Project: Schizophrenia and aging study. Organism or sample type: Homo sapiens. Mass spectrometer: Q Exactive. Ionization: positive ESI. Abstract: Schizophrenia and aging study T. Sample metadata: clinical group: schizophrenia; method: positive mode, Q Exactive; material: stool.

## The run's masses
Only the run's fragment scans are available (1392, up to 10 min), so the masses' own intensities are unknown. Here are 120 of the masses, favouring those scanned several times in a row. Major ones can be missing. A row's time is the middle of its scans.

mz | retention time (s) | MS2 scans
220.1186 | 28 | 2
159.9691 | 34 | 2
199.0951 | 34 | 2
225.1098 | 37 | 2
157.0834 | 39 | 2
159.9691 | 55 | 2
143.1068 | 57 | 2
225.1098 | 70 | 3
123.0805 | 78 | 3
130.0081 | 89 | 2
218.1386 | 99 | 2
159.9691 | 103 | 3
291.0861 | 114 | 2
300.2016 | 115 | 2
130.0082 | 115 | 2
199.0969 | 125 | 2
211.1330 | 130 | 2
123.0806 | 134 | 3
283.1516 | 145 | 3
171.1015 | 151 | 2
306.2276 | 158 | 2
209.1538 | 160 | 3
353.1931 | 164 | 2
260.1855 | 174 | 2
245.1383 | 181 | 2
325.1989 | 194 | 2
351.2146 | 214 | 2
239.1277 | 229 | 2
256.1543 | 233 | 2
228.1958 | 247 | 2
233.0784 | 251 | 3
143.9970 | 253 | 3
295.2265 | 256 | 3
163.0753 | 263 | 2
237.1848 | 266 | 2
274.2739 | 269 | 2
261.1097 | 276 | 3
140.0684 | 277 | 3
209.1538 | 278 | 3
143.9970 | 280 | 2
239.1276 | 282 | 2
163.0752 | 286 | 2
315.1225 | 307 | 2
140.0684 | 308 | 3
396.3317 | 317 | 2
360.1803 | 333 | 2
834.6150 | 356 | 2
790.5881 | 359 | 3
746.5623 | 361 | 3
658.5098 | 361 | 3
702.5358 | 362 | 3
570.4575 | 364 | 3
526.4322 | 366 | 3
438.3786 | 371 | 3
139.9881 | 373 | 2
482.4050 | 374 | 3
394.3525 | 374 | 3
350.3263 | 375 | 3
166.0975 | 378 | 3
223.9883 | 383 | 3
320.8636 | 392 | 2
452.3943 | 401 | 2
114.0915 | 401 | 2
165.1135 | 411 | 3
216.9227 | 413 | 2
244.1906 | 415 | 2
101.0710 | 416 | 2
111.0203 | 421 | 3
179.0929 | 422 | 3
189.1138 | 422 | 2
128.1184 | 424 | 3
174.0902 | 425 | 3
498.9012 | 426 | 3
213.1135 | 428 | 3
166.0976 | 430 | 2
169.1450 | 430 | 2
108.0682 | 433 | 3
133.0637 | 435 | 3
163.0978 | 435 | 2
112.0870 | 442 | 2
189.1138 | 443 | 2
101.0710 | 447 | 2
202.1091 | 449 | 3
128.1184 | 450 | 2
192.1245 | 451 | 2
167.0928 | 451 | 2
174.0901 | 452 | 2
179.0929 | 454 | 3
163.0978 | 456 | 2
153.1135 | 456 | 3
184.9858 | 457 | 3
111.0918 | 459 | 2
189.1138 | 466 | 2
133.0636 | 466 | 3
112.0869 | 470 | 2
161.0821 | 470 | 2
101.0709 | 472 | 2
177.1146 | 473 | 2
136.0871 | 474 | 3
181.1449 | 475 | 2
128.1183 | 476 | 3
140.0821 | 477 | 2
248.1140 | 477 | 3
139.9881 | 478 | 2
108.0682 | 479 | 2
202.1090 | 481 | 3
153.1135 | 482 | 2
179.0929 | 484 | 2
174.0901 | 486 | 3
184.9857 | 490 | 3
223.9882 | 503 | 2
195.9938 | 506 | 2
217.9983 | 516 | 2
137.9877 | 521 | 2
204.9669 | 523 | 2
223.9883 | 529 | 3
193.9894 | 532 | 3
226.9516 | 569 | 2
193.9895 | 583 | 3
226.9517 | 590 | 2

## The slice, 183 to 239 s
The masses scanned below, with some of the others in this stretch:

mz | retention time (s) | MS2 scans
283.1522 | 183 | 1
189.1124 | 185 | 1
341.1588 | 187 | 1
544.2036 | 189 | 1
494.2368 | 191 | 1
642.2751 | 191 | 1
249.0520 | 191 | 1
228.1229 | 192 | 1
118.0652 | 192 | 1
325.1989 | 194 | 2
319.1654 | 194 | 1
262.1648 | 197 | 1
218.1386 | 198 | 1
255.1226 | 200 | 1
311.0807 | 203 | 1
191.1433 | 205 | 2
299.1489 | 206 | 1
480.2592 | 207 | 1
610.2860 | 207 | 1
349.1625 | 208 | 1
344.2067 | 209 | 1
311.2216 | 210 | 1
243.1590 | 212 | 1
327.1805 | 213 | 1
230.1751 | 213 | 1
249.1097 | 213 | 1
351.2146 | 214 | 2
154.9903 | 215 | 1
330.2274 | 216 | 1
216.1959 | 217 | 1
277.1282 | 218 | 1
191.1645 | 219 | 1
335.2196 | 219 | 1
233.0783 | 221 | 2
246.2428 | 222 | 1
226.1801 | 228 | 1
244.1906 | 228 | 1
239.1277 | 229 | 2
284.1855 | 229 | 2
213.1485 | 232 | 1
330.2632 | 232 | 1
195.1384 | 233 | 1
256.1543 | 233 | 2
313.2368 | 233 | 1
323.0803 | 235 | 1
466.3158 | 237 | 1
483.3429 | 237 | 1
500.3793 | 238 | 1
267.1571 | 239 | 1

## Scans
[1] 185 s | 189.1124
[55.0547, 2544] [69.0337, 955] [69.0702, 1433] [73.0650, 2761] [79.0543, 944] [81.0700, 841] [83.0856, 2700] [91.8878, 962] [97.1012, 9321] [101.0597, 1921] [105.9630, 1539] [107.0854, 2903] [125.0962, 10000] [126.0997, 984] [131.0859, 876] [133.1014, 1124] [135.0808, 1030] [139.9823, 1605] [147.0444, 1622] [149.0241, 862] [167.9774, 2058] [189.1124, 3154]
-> Likely formula C9H16O4 ([M+H]+, ion C9H17O4+). (p = 0.93). Likely class: Fatty Acyls.
Peak formulas, by exact mass: m/z 55.0547 C4H7+; m/z 69.0337 C4H5O+; m/z 69.0702 C5H9+; m/z 73.0650 C4H9O+; m/z 79.0543 C6H7+; m/z 81.0700 C6H9+; m/z 83.0856 C6H11+; m/z 97.1012 C7H13+ (loss of C2H4O4); m/z 101.0597 C5H9O2+ (loss of C4H8O2); m/z 107.0854 C8H11+; m/z 125.0962 C8H13O+ (loss of CH2O2 + H2O); m/z 135.0808 C9H11O+ (loss of 3 H2O); m/z 189.1124 C9H17O4+ (precursor)
Structure candidates for C9H16O4 [M+H]+, most likely first: Azelaic acid, O=C(O)CCCCCCCC(=O)O (48%); 3-ethylheptanedioic acid, CCC(CCCC(=O)O)CC(=O)O (3%); 3,4-dimethylheptanedioic acid, CC(CCC(=O)O)C(C)CC(=O)O (3%); none of these (46%)

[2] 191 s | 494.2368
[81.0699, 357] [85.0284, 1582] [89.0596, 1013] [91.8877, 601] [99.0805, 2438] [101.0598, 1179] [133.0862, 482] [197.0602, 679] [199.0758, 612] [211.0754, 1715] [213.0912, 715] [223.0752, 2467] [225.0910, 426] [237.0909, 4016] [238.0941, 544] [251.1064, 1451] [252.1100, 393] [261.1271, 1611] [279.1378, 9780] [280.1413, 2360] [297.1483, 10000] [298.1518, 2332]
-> Likely formula C25H32O9 ([M+NH4]+, ion C25H36NO9+). (p = 0.97).
Peak formulas, by exact mass: m/z 85.0284 C4H5O2+; m/z 89.0596 C4H9O2+; m/z 99.0805 C6H11O+; m/z 101.0598 C5H9O2+; m/z 133.0862 C6H13O3+; m/z 197.0602 C13H9O2+; m/z 199.0758 C13H11O2+; m/z 211.0754 C14H11O2+; m/z 213.0912 C14H13O2+; m/z 223.0752 C15H11O2+; m/z 225.0910 C15H13O2+; m/z 237.0909 C16H13O2+; m/z 251.1064 C17H15O2+; m/z 261.1271 C19H17O+; m/z 297.1483 C19H21O3+

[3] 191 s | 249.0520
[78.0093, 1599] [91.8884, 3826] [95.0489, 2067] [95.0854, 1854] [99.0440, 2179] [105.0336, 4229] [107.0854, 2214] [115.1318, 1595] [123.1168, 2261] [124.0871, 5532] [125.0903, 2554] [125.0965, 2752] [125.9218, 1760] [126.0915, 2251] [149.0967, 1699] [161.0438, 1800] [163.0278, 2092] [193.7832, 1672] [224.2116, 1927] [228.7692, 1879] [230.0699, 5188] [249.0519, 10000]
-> Fragments with one fitting formula: 125.0965 C8H13O+, 107.0854 C8H11+, 99.0440 C5H7O2+, 95.0854 C7H11+, 95.0489 C6H7O+.

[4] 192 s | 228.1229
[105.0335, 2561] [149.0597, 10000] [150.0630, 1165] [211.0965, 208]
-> Likely 2-(2-Hydroxyethoxy)ethyl benzoate, O=C(OCCOCCO)c1ccccc1 (C11H14O4, [M+NH4]+). (p = 0.82). Likely class: Benzene and substituted derivatives.
Peak formulas, by exact mass: m/z 105.0335 C7H5O+ benzoyl; m/z 149.0597 C9H9O2+ (piece *CCOC(=O)c1ccccc1)
Structure candidates for C11H14O4 [M+NH4]+, most likely first: 2-(2-Hydroxyethoxy)ethyl benzoate, O=C(OCCOCCO)c1ccccc1 (82%); none of these (18%)

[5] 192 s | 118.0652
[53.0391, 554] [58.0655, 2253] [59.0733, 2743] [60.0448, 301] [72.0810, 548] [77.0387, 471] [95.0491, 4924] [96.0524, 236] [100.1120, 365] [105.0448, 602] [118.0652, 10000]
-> Ion formula C8H8N+; adduct and structure open.

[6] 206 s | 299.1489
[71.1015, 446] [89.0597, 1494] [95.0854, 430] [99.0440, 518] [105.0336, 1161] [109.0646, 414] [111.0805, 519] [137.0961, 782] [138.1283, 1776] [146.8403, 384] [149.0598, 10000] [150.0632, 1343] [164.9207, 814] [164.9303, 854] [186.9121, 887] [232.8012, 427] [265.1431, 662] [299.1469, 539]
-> Ion formula C15H23O6+; adduct and structure open. Another ion of the same compound would help confirm this. (p = 0.94).
Peak formulas, by exact mass: m/z 89.0597 C4H9O2+; m/z 95.0854 C7H11+; m/z 99.0440 C5H7O2+; m/z 105.0336 C7H5O+; m/z 109.0646 C7H9O+; m/z 111.0805 C7H11O+; m/z 137.0961 C9H13O+; m/z 149.0598 C9H9O2+; m/z 299.1469 C15H23O6+ (precursor)

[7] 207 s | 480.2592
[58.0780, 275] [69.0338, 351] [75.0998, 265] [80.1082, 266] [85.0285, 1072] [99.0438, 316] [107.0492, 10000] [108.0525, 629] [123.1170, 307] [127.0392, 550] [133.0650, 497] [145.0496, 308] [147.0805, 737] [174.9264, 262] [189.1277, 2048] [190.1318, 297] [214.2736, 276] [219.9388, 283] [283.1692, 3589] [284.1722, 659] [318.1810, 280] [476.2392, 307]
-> [M+NH4]+, C25H34O8, OCC1OC(OC(CCCCc2ccc(O)cc2)CCc2ccc(O)cc2)C(O)C(O)C1O, 2-[1,7-bis(4-hydroxyphenyl)heptan-3-yloxy]-6-(hydroxymethyl)oxane-3,4,5-triol [level 2] A positional isomer or stereoisomer could give the same spectrum. Compound class: Diarylheptanoids.
Peak formulas, by exact mass: m/z 69.0338 C4H5O+; m/z 85.0285 C4H5O2+; m/z 107.0492 C7H7O+; m/z 127.0392 C6H7O3+; m/z 133.0650 C9H9O+; m/z 145.0496 C6H9O4+; m/z 147.0805 C10H11O+; m/z 189.1277 C13H17O+; m/z 283.1692 C19H23O2+

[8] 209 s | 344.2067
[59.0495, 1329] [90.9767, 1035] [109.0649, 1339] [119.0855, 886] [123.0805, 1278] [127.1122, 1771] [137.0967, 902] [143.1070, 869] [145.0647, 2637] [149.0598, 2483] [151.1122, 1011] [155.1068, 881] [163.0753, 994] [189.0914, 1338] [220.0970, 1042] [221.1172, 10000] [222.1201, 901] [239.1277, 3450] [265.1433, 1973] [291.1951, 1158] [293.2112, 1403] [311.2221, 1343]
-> Tentative composition C17H30NO6+. This spectrum alone may not be enough to confirm it. (p = 0.52).
Peak formulas, by exact mass: m/z 59.0495 C3H7O+; m/z 109.0649 C7H9O+; m/z 119.0855 C9H11+; m/z 123.0805 C8H11O+; m/z 127.1122 C8H15O+; m/z 137.0967 C9H13O+; m/z 143.1070 C8H15O2+; m/z 145.0647 C10H9O+; m/z 149.0598 C9H9O2+; m/z 151.1122 C10H15O+; m/z 155.1068 C9H15O2+; m/z 163.0753 C10H11O2+; m/z 189.0914 C12H13O2+; m/z 239.1277 C13H19O4+; m/z 265.1433 C15H21O4+

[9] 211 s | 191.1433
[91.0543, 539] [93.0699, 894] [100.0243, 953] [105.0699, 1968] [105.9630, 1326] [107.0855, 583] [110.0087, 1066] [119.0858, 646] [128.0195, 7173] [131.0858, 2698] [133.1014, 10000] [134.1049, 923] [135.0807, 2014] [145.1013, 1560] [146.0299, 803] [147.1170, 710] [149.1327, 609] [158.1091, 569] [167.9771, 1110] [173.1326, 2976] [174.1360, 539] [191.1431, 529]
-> Ion formula C13H19O+; adduct and structure open. (p = 1.00).
Peak formulas, by exact mass: m/z 91.0543 C7H7+; m/z 93.0699 C7H9+ (loss of C6H10O); m/z 105.0699 C8H9+ (loss of C5H10O); m/z 107.0855 C8H11+ (loss of C5H8O); m/z 119.0858 C9H11+ (loss of C4H8O); m/z 131.0858 C10H11+ (loss of C3H8O); m/z 133.1014 C10H13+ (loss of C3H6O); m/z 135.0807 C9H11O+ (loss of C4H8); m/z 145.1013 C11H13+ (loss of C2H6O); m/z 147.1170 C11H15+ (loss of C2H4O); m/z 149.1327 C11H17+ (loss of C2H2O); m/z 173.1326 C13H17+ (loss of H2O); m/z 191.1431 C13H19O+ (precursor)

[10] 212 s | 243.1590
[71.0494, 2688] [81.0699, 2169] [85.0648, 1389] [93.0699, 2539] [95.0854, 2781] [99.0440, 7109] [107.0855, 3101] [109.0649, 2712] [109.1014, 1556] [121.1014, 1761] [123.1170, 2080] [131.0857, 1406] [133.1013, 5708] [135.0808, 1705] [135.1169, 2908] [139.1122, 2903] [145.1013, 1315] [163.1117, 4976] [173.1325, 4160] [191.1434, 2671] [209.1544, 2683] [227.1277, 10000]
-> Likely formula C13H22O4 ([M+H]+, ion C13H23O4+). (p = 0.78).
Peak formulas, by exact mass: m/z 71.0494 C4H7O+; m/z 81.0699 C6H9+; m/z 85.0648 C5H9O+; m/z 93.0699 C7H9+; m/z 95.0854 C7H11+; m/z 99.0440 C5H7O2+; m/z 107.0855 C8H11+; m/z 109.0649 C7H9O+; m/z 109.1014 C8H13+; m/z 121.1014 C9H13+; m/z 123.1170 C9H15+; m/z 131.0857 C10H11+; m/z 133.1013 C10H13+; m/z 135.1169 C10H15+; m/z 139.1122 C9H15O+; m/z 145.1013 C11H13+; m/z 163.1117 C11H15O+; m/z 227.1277 C12H19O4+ (loss of CH4)

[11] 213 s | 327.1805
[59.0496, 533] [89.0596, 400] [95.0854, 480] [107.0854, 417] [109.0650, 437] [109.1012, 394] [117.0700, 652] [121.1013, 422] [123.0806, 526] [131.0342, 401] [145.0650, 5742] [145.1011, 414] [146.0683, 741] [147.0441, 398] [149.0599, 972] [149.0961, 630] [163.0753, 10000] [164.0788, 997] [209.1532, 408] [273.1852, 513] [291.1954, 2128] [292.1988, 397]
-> Tentative composition C17H27O6+. (p = 0.63).
Peak formulas, by exact mass: m/z 59.0496 C3H7O+; m/z 95.0854 C7H11+; m/z 107.0854 C8H11+; m/z 109.0650 C7H9O+; m/z 117.0700 C9H9+; m/z 121.1013 C9H13+; m/z 123.0806 C8H11O+; m/z 131.0342 C5H7O4+; m/z 145.0650 C10H9O+; m/z 145.1011 C11H13+; m/z 149.0599 C9H9O2+; m/z 149.0961 C10H13O+; m/z 163.0753 C10H11O2+; m/z 209.1532 C13H21O2+

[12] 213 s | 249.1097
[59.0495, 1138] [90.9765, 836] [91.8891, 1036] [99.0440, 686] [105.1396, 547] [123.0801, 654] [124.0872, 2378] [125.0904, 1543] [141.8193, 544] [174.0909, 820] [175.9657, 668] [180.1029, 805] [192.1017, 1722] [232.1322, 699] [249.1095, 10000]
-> Ion formula C12H18NaO4+; adduct and structure open. This scan alone may not settle the call.

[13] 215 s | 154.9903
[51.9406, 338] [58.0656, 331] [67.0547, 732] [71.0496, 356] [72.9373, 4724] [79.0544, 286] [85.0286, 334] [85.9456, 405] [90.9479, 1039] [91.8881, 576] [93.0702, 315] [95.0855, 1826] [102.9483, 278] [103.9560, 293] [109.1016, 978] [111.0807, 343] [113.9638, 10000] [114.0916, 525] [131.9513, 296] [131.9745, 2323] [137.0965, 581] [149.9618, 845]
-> Reads as inorganic or metal-containing ion. (p = 0.80)

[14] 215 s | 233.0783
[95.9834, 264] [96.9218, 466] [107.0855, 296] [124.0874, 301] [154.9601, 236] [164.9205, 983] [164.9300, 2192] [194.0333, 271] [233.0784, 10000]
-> Ion formula C11H14NaO4+; adduct and structure open. Another ion of the same compound would help confirm this.

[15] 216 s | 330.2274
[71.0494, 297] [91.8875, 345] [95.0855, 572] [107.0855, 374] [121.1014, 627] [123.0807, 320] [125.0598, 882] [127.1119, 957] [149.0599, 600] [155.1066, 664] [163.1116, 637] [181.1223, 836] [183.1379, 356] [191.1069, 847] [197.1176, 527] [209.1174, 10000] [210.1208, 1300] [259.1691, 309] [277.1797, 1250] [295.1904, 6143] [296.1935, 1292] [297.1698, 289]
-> Likely formula C17H28O5 ([M+NH4]+, ion C17H32NO5+). Much of the strong signal is not assigned to this ion.

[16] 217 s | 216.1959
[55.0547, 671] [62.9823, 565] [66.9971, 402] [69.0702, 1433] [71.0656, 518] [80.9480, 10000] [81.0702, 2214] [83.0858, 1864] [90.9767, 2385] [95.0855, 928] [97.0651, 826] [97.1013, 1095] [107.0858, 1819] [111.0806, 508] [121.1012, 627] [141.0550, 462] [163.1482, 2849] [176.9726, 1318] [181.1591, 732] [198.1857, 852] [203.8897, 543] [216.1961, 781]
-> Ion formula C12H26NO2+; adduct and structure open. Much of the strong signal is not assigned to this ion.

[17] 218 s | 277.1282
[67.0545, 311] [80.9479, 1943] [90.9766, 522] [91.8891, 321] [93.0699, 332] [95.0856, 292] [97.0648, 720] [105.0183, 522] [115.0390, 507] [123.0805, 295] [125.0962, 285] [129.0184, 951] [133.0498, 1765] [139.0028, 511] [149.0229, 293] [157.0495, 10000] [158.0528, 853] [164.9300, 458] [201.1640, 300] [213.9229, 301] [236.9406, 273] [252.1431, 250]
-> Likely Triethyl citrate, CCOC(=O)CC(O)(CC(=O)OCC)C(=O)OCC (C12H20O7, [M+H]+). (p = 0.81). Likely class: Carboxylic acids and derivatives.
Peak formulas, by exact mass: m/z 97.0648 C6H9O+; m/z 105.0183 C3H5O4+; m/z 115.0390 C5H7O3+; m/z 129.0184 C5H5O4+; m/z 133.0498 C5H9O4+; m/z 157.0495 C7H9O4+
Structure candidates for C12H20O7 [M+H]+, most likely first: Triethyl citrate, CCOC(=O)CC(O)(CC(=O)OCC)C(=O)OCC (81%); none of these (19%)

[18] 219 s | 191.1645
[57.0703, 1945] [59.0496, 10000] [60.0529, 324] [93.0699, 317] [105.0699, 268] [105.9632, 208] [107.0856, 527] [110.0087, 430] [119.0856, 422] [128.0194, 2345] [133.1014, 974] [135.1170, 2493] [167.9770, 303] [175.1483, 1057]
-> Likely formula C10H22O3 ([M+H]+, ion C10H23O3+). (p = 0.86). Likely class: Organooxygen compounds.
Peak formulas, by exact mass: m/z 57.0703 C4H9+; m/z 59.0496 C3H7O+; m/z 107.0856 C8H11+
Structure candidates for C10H22O3 [M+H]+, most likely first: 1-(1-butoxypropan-2-yloxy)propan-2-ol, CCCCOCC(C)OCC(C)O (17%); none of these (83%)

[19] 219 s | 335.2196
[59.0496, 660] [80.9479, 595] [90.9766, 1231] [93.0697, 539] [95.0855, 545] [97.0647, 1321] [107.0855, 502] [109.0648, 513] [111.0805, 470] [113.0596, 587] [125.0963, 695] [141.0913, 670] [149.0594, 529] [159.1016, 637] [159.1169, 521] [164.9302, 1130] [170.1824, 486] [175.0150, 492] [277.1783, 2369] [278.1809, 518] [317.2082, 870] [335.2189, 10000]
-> Tentative composition C18H32NaO4+. Another ion of the same compound would help confirm this. (p = 0.70).
Peak formulas, by exact mass: m/z 59.0496 C3H7O+; m/z 93.0697 C7H9+; m/z 95.0855 C7H11+; m/z 97.0647 C6H9O+; m/z 107.0855 C8H11+; m/z 109.0648 C7H9O+; m/z 111.0805 C7H11O+; m/z 113.0596 C6H9O2+; m/z 125.0963 C8H13O+; m/z 141.0913 C8H13O2+; m/z 149.0594 C9H9O2+; m/z 159.1016 C8H15O3+; m/z 159.1169 C12H15+; m/z 277.1783 C15H26NaO3+ (loss of C3H6O); m/z 317.2082 C18H30NaO3+ (loss of H2O); m/z 335.2189 C18H32NaO4+ (precursor)

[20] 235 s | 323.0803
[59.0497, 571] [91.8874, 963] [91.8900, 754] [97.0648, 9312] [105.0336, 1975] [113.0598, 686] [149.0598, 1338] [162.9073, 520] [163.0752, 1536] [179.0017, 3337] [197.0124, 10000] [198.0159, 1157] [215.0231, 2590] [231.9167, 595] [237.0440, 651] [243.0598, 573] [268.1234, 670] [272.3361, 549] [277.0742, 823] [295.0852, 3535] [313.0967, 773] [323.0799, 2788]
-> Ranked ion formulas (unconfirmed): C12H21O6P2+, score 0.18. Mass differences fit CO to 295.0852. Fragments with one fitting formula: 113.0598 C6H9O2+, 97.0648 C6H9O+.

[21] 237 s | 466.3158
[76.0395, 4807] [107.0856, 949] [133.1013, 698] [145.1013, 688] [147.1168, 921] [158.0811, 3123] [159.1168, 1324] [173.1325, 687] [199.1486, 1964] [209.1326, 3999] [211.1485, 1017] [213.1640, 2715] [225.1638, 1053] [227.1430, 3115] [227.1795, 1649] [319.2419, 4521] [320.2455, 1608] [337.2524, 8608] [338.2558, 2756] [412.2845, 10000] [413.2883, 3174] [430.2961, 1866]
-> [M+H]+, C26H43NO6, CC(CCC(=O)NCC(=O)O)C1CCC2C3C(O)CC4CC(O)CCC4(C)C3CC(O)C12C, glycocholic acid [level 2]. (Steroids and steroid derivatives).
Peak formulas, by exact mass: m/z 76.0395 C2H6NO2+; m/z 107.0856 C8H11+; m/z 133.1013 C10H13+; m/z 145.1013 C11H13+; m/z 147.1168 C11H15+; m/z 158.0811 C7H12NO3+ (piece *C(C)CCC(=O)NCC(=O)O); m/z 159.1168 C12H15+; m/z 199.1486 C15H19+; m/z 209.1326 C16H17+; m/z 211.1485 C16H19+; m/z 213.1640 C16H21+; m/z 225.1638 C17H21+; m/z 227.1430 C16H19O+; m/z 227.1795 C17H23+; m/z 319.2419 C24H31+; m/z 337.2524 C24H33O+; m/z 412.2845 C26H38NO3+ (loss of 3 H2O); m/z 430.2961 C26H40NO4+ (loss of 2 H2O)

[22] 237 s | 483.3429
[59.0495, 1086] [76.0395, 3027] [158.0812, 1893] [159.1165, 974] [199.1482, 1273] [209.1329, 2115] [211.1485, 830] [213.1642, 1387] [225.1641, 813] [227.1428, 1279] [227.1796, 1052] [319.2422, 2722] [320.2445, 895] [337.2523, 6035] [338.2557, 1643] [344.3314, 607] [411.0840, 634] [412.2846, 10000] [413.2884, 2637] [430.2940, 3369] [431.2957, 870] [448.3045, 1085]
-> Elutes with scan 21, and together they fit one molecule, C26H43NO6, as [M+H]+ there and [M+NH4]+ here. Tentatively glycocholic acid, CC(CCC(=O)NCC(=O)O)C1CCC2C3C(O)CC4CC(O)CCC4(C)C3CC(O)C12C (C26H43NO6, [M+NH4]+). (p = 0.70). Likely class: Steroids and steroid derivatives.
Peak formulas, by exact mass: m/z 59.0495 C3H7O+; m/z 76.0395 C2H6NO2+; m/z 158.0812 C7H12NO3+; m/z 159.1165 C12H15+; m/z 199.1482 C15H19+; m/z 209.1329 C16H17+; m/z 211.1485 C16H19+; m/z 213.1642 C16H21+; m/z 225.1641 C17H21+; m/z 227.1428 C16H19O+; m/z 227.1796 C17H23+; m/z 319.2422 C24H31+; m/z 337.2523 C24H33O+; m/z 344.3314 C24H42N+; m/z 412.2846 C26H38NO3+
Structure candidates for C26H43NO6 [M+NH4]+, most likely first: glycocholic acid, CC(CCC(=O)NCC(=O)O)C1CCC2C3C(O)CC4CC(O)CCC4(C)C3CC(O)C12C (70%); glycohyocholic acid, CC(CCC(=O)NCC(=O)O)C1CCC2C3C(O)C(O)C4CC(O)CCC4(C)C3CCC12C (6%); CC(CCC(=O)NCC(=O)O)C1CCC2C3(O)CCC4CC(O)CCC4(C)C3CC(O)C12C (3%); none of these (21%)

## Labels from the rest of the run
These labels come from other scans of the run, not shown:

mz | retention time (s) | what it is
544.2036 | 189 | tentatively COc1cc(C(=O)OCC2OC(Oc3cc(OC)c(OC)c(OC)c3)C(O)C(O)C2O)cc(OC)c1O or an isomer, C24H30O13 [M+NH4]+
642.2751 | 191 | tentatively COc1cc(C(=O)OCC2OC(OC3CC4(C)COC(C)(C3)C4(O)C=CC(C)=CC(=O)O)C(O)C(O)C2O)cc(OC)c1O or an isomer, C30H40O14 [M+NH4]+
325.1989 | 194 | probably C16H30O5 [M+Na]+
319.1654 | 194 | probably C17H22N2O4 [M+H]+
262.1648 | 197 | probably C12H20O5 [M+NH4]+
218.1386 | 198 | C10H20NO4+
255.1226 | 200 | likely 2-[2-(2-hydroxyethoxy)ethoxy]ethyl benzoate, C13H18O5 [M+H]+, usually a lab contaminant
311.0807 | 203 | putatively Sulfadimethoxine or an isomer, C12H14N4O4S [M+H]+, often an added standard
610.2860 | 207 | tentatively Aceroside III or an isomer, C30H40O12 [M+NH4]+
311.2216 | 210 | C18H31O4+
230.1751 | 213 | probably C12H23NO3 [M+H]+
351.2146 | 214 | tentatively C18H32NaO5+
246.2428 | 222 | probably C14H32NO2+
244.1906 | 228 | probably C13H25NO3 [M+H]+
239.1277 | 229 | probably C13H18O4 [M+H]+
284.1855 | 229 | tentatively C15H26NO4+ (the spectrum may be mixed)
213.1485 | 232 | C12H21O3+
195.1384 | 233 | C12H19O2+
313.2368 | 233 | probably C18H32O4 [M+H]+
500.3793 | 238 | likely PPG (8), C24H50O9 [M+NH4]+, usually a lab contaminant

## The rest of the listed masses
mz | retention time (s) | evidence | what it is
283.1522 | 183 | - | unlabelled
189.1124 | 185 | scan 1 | probably C9H16O4 [M+H]+
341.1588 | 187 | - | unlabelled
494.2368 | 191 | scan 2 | probably C25H32O9 [M+NH4]+
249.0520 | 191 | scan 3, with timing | probably [M+K]+ of the molecule that gives 228.1229 (likely 2-(2-Hydroxyethoxy)ethyl benzoate), usually a lab contaminant
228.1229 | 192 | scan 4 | likely 2-(2-Hydroxyethoxy)ethyl benzoate, C11H14O4 [M+NH4]+, usually a lab contaminant
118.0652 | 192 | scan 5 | probably C8H8N+
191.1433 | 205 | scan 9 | C13H19O+
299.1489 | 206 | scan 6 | probably C15H23O6+
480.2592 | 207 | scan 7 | putatively 2-[1,7-bis(4-hydroxyphenyl)heptan-3-yloxy]-6-(hydroxymethyl)oxane-3,4,5-triol or an isomer, C25H34O8 [M+NH4]+
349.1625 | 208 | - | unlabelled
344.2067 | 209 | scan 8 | tentatively C17H30NO6+
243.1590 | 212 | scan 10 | probably C13H22O4 [M+H]+
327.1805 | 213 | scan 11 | tentatively C17H27O6+
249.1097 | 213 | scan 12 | probably C12H18NaO4+
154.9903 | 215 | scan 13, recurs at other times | probably an inorganic or metal-containing ion (perhaps background, or a peak's tail)
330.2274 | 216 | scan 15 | probably C17H28O5 [M+NH4]+ (the spectrum may be mixed)
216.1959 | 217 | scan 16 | probably C12H26NO2+ (the spectrum may be mixed)
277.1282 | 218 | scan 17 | likely Triethyl citrate, C12H20O7 [M+H]+, usually a lab contaminant
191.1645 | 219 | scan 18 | probably C10H22O3 [M+H]+
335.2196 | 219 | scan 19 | tentatively C18H32NaO4+
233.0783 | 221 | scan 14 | probably C11H14NaO4+
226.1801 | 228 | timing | probably [M+H-H2O]+ of the molecule that gives 244.1906 (C13H25NO3)
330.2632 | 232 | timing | probably [M+NH4]+ of the molecule that gives 313.2368 (C18H32O4)
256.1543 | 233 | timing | probably [M+NH4]+ of the molecule that gives 239.1277 (C13H18O4)
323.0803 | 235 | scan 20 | unlabelled
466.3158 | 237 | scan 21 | putatively glycocholic acid, C26H43NO6 [M+H]+
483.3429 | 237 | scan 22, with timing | probably [M+NH4]+ of the molecule that gives 466.3158 (putatively glycocholic acid)
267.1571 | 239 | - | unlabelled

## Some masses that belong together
- At 192 s, 2 masses probably come from one molecule, likely 2-(2-Hydroxyethoxy)ethyl benzoate (C11H14O4), usually a lab contaminant: 228.1229 [M+NH4]+ and 249.0520 [M+K]+.
- At 228 s, 2 masses probably come from one molecule, C13H25NO3: 244.1906 [M+H]+ and 226.1801 [M+H-H2O]+.
- At 229 s, 2 masses probably come from one molecule, C13H18O4: 239.1277 [M+H]+ and 256.1543 [M+NH4]+.
- At 233 s, 2 masses probably come from one molecule, C18H32O4: 313.2368 [M+H]+ and 330.2632 [M+NH4]+.
- At 237 s, 2 masses probably come from one molecule, putatively glycocholic acid (C26H43NO6): 466.3158 [M+H]+ and 483.3429 [M+NH4]+.